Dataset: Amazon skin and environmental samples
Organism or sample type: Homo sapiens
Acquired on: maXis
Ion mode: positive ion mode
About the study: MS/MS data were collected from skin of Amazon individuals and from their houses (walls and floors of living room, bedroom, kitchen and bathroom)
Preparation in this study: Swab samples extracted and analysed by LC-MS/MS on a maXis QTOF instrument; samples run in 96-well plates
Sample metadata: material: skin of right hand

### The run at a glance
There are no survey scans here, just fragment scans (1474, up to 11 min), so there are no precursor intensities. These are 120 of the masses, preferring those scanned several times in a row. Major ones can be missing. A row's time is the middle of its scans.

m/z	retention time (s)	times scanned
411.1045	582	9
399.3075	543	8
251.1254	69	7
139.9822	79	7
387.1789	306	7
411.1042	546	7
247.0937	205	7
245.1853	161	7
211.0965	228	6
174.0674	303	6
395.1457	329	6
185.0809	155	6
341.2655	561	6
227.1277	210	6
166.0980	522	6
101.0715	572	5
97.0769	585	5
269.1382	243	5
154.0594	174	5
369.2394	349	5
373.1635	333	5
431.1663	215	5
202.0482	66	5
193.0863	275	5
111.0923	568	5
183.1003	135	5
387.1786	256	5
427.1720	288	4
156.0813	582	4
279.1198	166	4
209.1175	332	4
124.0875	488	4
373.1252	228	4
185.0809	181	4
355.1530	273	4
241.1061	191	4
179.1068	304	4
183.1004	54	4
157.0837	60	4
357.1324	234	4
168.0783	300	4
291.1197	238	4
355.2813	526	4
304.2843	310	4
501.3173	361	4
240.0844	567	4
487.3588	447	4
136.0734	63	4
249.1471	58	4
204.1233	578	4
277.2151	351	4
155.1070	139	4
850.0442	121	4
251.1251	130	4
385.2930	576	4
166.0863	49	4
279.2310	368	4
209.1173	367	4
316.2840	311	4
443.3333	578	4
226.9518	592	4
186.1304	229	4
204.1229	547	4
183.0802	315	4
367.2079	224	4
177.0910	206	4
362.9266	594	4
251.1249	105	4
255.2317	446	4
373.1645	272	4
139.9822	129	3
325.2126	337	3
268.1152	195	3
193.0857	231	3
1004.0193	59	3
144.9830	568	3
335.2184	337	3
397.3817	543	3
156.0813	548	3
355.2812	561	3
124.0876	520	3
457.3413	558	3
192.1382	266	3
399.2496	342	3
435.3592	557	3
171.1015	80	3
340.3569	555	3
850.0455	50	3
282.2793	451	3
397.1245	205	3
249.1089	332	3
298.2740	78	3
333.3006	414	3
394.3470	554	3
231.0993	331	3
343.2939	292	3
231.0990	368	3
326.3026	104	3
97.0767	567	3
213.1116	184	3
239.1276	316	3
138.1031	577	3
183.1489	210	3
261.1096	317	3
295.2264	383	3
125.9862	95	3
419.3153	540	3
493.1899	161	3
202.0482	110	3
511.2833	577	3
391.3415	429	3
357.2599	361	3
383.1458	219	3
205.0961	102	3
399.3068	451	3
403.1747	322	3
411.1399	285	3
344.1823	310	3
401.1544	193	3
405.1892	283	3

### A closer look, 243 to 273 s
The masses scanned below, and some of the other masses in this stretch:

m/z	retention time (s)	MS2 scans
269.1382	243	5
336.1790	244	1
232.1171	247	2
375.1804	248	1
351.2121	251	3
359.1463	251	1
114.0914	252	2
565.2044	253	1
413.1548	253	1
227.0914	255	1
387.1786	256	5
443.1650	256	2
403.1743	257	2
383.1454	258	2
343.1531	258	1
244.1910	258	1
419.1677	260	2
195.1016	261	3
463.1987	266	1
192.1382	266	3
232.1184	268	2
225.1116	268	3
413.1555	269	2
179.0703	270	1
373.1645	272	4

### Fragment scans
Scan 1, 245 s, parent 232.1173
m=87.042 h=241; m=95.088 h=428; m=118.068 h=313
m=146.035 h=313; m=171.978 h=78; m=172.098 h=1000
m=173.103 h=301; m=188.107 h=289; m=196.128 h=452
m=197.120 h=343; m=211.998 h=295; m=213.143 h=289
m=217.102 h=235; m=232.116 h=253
Ion formula probably C10H18NO5+. This spectrum alone may not be enough to confirm it. Much of the strong signal is not assigned to this ion.

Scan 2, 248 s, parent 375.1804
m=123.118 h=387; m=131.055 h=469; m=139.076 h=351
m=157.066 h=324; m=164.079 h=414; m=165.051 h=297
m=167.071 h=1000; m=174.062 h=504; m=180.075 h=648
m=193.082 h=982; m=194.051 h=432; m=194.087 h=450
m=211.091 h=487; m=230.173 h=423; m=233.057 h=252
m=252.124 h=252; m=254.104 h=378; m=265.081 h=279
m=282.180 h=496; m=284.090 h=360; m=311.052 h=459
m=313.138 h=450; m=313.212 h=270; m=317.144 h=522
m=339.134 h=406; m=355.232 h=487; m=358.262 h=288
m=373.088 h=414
By mass alone: 139.076 C8H11O2+, 123.118 C9H15+.

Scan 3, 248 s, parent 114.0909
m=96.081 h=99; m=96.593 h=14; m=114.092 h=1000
Ion C6H12NO+, likely [M+H]+ of C6H11NO; structure open. This scan alone may not settle the call. (p = 0.82).
Possible structures for C6H11NO [M+H]+ (probability):
Caprolactam, OC1=NCCCCC1 (0.23)
Cyclohexanone oxime, ON=C1CCCCC1 (0.06)
4-aminobicyclo[3.1.0]hexan-2-ol, NC1CC(O)C2CC12 (0.06)
other (0.65)
Peaks:
114.092 = C6H12NO+ precursor
96.081 = C6H10N+

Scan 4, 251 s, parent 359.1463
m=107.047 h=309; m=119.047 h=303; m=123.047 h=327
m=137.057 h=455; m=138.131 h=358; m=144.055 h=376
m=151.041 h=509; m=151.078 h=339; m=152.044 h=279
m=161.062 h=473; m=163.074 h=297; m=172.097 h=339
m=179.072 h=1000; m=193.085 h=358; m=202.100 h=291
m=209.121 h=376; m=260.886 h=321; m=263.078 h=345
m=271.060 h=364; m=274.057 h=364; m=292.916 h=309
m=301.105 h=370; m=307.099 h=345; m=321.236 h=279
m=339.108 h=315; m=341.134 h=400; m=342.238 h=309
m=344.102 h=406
Precursor loses H2O to 341.134. By mass alone: 172.097 C8H14NO3+, 144.055 C8H6N3+.

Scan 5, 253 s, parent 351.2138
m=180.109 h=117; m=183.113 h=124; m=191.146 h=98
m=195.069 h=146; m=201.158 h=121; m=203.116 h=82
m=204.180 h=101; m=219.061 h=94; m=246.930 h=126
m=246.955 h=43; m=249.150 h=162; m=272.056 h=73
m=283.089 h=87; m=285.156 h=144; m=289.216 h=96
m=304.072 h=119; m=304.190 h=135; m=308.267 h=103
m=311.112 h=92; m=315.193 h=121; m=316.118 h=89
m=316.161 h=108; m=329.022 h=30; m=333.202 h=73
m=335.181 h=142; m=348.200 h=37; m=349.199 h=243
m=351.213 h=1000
Ion formula probably C18H32NaO5+. Another ion of the same compound would help confirm this.

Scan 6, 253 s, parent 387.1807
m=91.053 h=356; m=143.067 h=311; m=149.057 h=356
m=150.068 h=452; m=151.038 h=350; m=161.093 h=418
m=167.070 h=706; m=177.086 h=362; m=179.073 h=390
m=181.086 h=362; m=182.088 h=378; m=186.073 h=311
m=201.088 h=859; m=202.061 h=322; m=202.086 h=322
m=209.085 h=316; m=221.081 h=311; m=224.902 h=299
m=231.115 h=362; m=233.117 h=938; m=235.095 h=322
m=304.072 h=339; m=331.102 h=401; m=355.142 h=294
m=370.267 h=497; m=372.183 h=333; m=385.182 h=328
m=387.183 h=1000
Ion C22H27O6+, likely [M+H]+ of C22H26O6; structure open. Much of the strong signal is not assigned to this ion.

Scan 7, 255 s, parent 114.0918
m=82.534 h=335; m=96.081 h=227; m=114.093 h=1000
The ion is C6H12NO+. This scan alone may not settle the call.

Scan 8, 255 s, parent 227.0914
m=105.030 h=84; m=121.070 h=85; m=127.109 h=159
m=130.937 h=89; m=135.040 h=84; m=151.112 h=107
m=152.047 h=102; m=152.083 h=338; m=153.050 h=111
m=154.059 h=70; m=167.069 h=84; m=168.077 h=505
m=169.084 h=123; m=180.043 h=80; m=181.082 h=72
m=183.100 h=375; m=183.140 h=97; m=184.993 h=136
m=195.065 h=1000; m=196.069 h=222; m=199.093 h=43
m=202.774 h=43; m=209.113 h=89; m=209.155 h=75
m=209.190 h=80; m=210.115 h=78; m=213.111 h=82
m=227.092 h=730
Ion C11H15O5+, likely [M+H]+ of C11H14O5; structure open. (p = 0.99). Likely class: Benzene and substituted derivatives.
Possible structures for C11H14O5 [M+H]+ (probability):
Methyl 3,4,5-trimethoxybenzoate, COC(=O)c1cc(OC)c(OC)c(OC)c1 (0.46)
Sarracenin, COC(=O)C1=COC2OC3CC1C2C(C)O3 (0.05)
other (0.49)
Peaks:
227.092 = C11H15O5+ precursor
195.065 = C10H11O4+
168.077 = C9H12O3+•
152.083 = C9H12O2+•
152.047 = C8H8O3+•

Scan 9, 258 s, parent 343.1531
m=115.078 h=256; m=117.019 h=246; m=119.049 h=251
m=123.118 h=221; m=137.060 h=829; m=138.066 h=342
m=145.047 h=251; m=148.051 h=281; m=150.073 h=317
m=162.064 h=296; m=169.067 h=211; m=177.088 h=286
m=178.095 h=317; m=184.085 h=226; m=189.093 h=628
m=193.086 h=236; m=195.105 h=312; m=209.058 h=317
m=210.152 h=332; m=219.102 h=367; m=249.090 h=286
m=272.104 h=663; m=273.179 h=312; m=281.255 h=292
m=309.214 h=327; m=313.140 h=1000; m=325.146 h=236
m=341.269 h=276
By mass alone: 123.118 C9H15+.

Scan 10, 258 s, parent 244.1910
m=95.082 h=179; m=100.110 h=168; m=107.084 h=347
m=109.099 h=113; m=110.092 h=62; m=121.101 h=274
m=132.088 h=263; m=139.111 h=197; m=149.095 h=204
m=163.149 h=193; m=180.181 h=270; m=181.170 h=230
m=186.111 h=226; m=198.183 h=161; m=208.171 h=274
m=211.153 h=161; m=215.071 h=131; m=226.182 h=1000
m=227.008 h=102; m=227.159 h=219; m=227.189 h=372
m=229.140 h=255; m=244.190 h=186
The ion is C13H26NO3+.

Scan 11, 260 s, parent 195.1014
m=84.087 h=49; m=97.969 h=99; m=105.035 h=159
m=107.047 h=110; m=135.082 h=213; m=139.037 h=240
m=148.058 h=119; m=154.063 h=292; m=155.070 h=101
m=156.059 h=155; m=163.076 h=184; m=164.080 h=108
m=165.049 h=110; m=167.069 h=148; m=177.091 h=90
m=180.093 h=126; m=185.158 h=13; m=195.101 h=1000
The ion is C11H15O3+.

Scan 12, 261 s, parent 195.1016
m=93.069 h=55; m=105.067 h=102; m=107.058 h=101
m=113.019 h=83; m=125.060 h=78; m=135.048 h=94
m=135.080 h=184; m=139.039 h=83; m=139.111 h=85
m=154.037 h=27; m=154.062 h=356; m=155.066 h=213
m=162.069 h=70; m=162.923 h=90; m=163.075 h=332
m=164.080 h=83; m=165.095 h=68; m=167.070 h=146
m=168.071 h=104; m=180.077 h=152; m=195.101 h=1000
The ion is C11H15O3+. (p = 0.99).
Peaks:
195.101 = C11H15O3+ precursor
167.070 = C9H11O3+
163.075 = C10H11O2+
154.062 = C8H10O3+•
139.111 = C9H15O+
139.039 = C7H7O3+
135.080 = C9H11O+
125.060 = C7H9O2+
93.069 = C7H9+

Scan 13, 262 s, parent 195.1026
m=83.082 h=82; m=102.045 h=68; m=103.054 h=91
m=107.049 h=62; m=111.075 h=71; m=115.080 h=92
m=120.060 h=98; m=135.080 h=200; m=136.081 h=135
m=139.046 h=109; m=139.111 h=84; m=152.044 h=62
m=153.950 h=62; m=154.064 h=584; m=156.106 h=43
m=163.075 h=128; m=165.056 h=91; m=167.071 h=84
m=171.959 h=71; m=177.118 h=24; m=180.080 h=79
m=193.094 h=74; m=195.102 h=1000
The ion is C11H15O3+.

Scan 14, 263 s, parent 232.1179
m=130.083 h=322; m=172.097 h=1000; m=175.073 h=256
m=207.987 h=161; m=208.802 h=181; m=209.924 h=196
Ion formula probably C10H18NO5+.

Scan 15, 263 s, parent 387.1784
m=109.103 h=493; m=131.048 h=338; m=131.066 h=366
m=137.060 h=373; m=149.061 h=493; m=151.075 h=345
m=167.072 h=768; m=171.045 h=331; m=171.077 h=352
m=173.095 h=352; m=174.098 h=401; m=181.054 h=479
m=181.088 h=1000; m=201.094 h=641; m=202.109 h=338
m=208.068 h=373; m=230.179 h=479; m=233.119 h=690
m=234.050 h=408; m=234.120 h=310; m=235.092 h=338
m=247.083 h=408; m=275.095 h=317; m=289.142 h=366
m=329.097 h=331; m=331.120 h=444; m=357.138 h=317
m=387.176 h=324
Ion formula probably C22H27O6+. This scan alone may not settle the call. Much of the strong signal is not assigned to this ion.

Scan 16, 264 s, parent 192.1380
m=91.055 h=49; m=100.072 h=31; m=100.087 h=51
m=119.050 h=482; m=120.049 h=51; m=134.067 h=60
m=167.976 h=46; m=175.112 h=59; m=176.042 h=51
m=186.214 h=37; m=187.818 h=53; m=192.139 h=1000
The ion is C12H18NO+.

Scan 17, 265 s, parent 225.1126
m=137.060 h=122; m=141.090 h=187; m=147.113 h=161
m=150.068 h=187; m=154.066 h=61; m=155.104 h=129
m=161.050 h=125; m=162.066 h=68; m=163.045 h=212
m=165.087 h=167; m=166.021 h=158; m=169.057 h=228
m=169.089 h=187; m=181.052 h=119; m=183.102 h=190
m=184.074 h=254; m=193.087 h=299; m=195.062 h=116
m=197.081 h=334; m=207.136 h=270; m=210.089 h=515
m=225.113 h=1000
Precursor loses C2H4 to 197.081, C2H2O to 183.102.

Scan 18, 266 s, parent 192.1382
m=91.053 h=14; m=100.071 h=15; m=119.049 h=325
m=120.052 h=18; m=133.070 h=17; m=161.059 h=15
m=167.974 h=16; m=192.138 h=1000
The ion is C12H18NO+. This scan alone may not settle the call. (p = 0.98).
Peaks:
192.138 = C12H18NO+ precursor
119.049 = C8H7O+
91.053 = C7H7+

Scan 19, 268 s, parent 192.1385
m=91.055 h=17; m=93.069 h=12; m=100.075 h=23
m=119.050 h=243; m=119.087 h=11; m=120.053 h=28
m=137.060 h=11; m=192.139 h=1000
The ion is C12H18NO+. (p = 0.98). Likely class: Benzene and substituted derivatives. This scan alone may not settle the call.
Peaks:
192.139 = C12H18NO+ precursor
119.050 = C8H7O+
100.075 = C5H10NO+
93.069 = C7H9+
91.055 = C7H7+

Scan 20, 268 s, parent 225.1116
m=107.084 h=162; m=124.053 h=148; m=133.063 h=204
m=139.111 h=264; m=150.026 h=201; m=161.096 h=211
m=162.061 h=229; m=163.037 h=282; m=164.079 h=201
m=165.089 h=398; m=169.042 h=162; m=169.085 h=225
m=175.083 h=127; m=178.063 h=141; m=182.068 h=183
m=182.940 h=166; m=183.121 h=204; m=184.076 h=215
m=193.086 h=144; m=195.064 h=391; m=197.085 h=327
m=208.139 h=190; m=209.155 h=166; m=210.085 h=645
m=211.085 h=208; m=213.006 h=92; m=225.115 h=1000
Precursor loses C2H4O2 to 165.089, CH2O2 + H2O to 161.096, C3H2O3 to 139.111.

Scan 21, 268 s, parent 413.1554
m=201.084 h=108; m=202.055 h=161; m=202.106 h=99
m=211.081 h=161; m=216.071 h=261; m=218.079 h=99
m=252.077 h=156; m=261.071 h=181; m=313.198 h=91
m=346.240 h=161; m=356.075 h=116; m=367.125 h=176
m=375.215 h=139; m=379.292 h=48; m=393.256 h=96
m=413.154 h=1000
Ion formula probably C21H26NaO7+. This scan alone may not settle the call.

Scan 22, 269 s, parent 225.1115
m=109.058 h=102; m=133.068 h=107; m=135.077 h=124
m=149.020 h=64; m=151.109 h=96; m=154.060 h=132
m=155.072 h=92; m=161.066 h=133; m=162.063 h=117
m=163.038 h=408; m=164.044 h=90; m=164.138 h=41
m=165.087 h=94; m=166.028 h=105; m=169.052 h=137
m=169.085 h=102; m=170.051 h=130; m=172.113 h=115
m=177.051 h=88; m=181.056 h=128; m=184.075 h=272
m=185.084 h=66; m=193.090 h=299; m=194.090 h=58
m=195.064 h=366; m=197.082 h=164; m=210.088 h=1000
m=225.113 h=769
Ion C12H17O4+, likely [M+H]+ of C12H16O4; structure open.

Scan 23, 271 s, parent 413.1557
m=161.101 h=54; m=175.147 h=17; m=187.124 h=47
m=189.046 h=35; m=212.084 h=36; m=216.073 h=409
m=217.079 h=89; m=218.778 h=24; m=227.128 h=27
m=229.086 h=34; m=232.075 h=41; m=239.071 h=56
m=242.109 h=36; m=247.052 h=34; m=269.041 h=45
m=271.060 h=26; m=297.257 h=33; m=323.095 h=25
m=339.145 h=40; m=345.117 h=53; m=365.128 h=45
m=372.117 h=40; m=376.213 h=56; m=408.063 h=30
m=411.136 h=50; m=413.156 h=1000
Ion formula probably C21H26NaO7+. This scan alone may not settle the call.

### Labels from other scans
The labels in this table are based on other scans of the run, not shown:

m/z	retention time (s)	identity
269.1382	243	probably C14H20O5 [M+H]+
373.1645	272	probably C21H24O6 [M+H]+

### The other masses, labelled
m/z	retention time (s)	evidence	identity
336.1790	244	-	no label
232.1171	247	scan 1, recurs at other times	tentatively C10H18NO5+ (the spectrum may be mixed) (perhaps background, or a peak's tail)
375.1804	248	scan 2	no label
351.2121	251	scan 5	tentatively C18H32NaO5+
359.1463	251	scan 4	no label
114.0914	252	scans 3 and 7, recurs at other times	probably C6H11NO [M+H]+ (perhaps background, or a peak's tail)
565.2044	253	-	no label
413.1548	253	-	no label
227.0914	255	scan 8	probably C11H14O5 [M+H]+
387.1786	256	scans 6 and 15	probably C22H26O6 [M+H]+ (the spectrum may be mixed)
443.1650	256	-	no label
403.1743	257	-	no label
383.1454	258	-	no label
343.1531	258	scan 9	no label
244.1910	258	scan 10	probably C13H26NO3+
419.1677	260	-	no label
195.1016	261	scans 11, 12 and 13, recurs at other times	probably C11H15O3+ (perhaps background, or a peak's tail)
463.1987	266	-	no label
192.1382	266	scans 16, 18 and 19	probably C12H18NO+
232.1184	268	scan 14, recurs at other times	tentatively C10H18NO5+ (perhaps background, or a peak's tail)
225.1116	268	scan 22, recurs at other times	probably C12H16O4 [M+H]+ (perhaps background, or a peak's tail)
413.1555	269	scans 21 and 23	tentatively C21H26NaO7+
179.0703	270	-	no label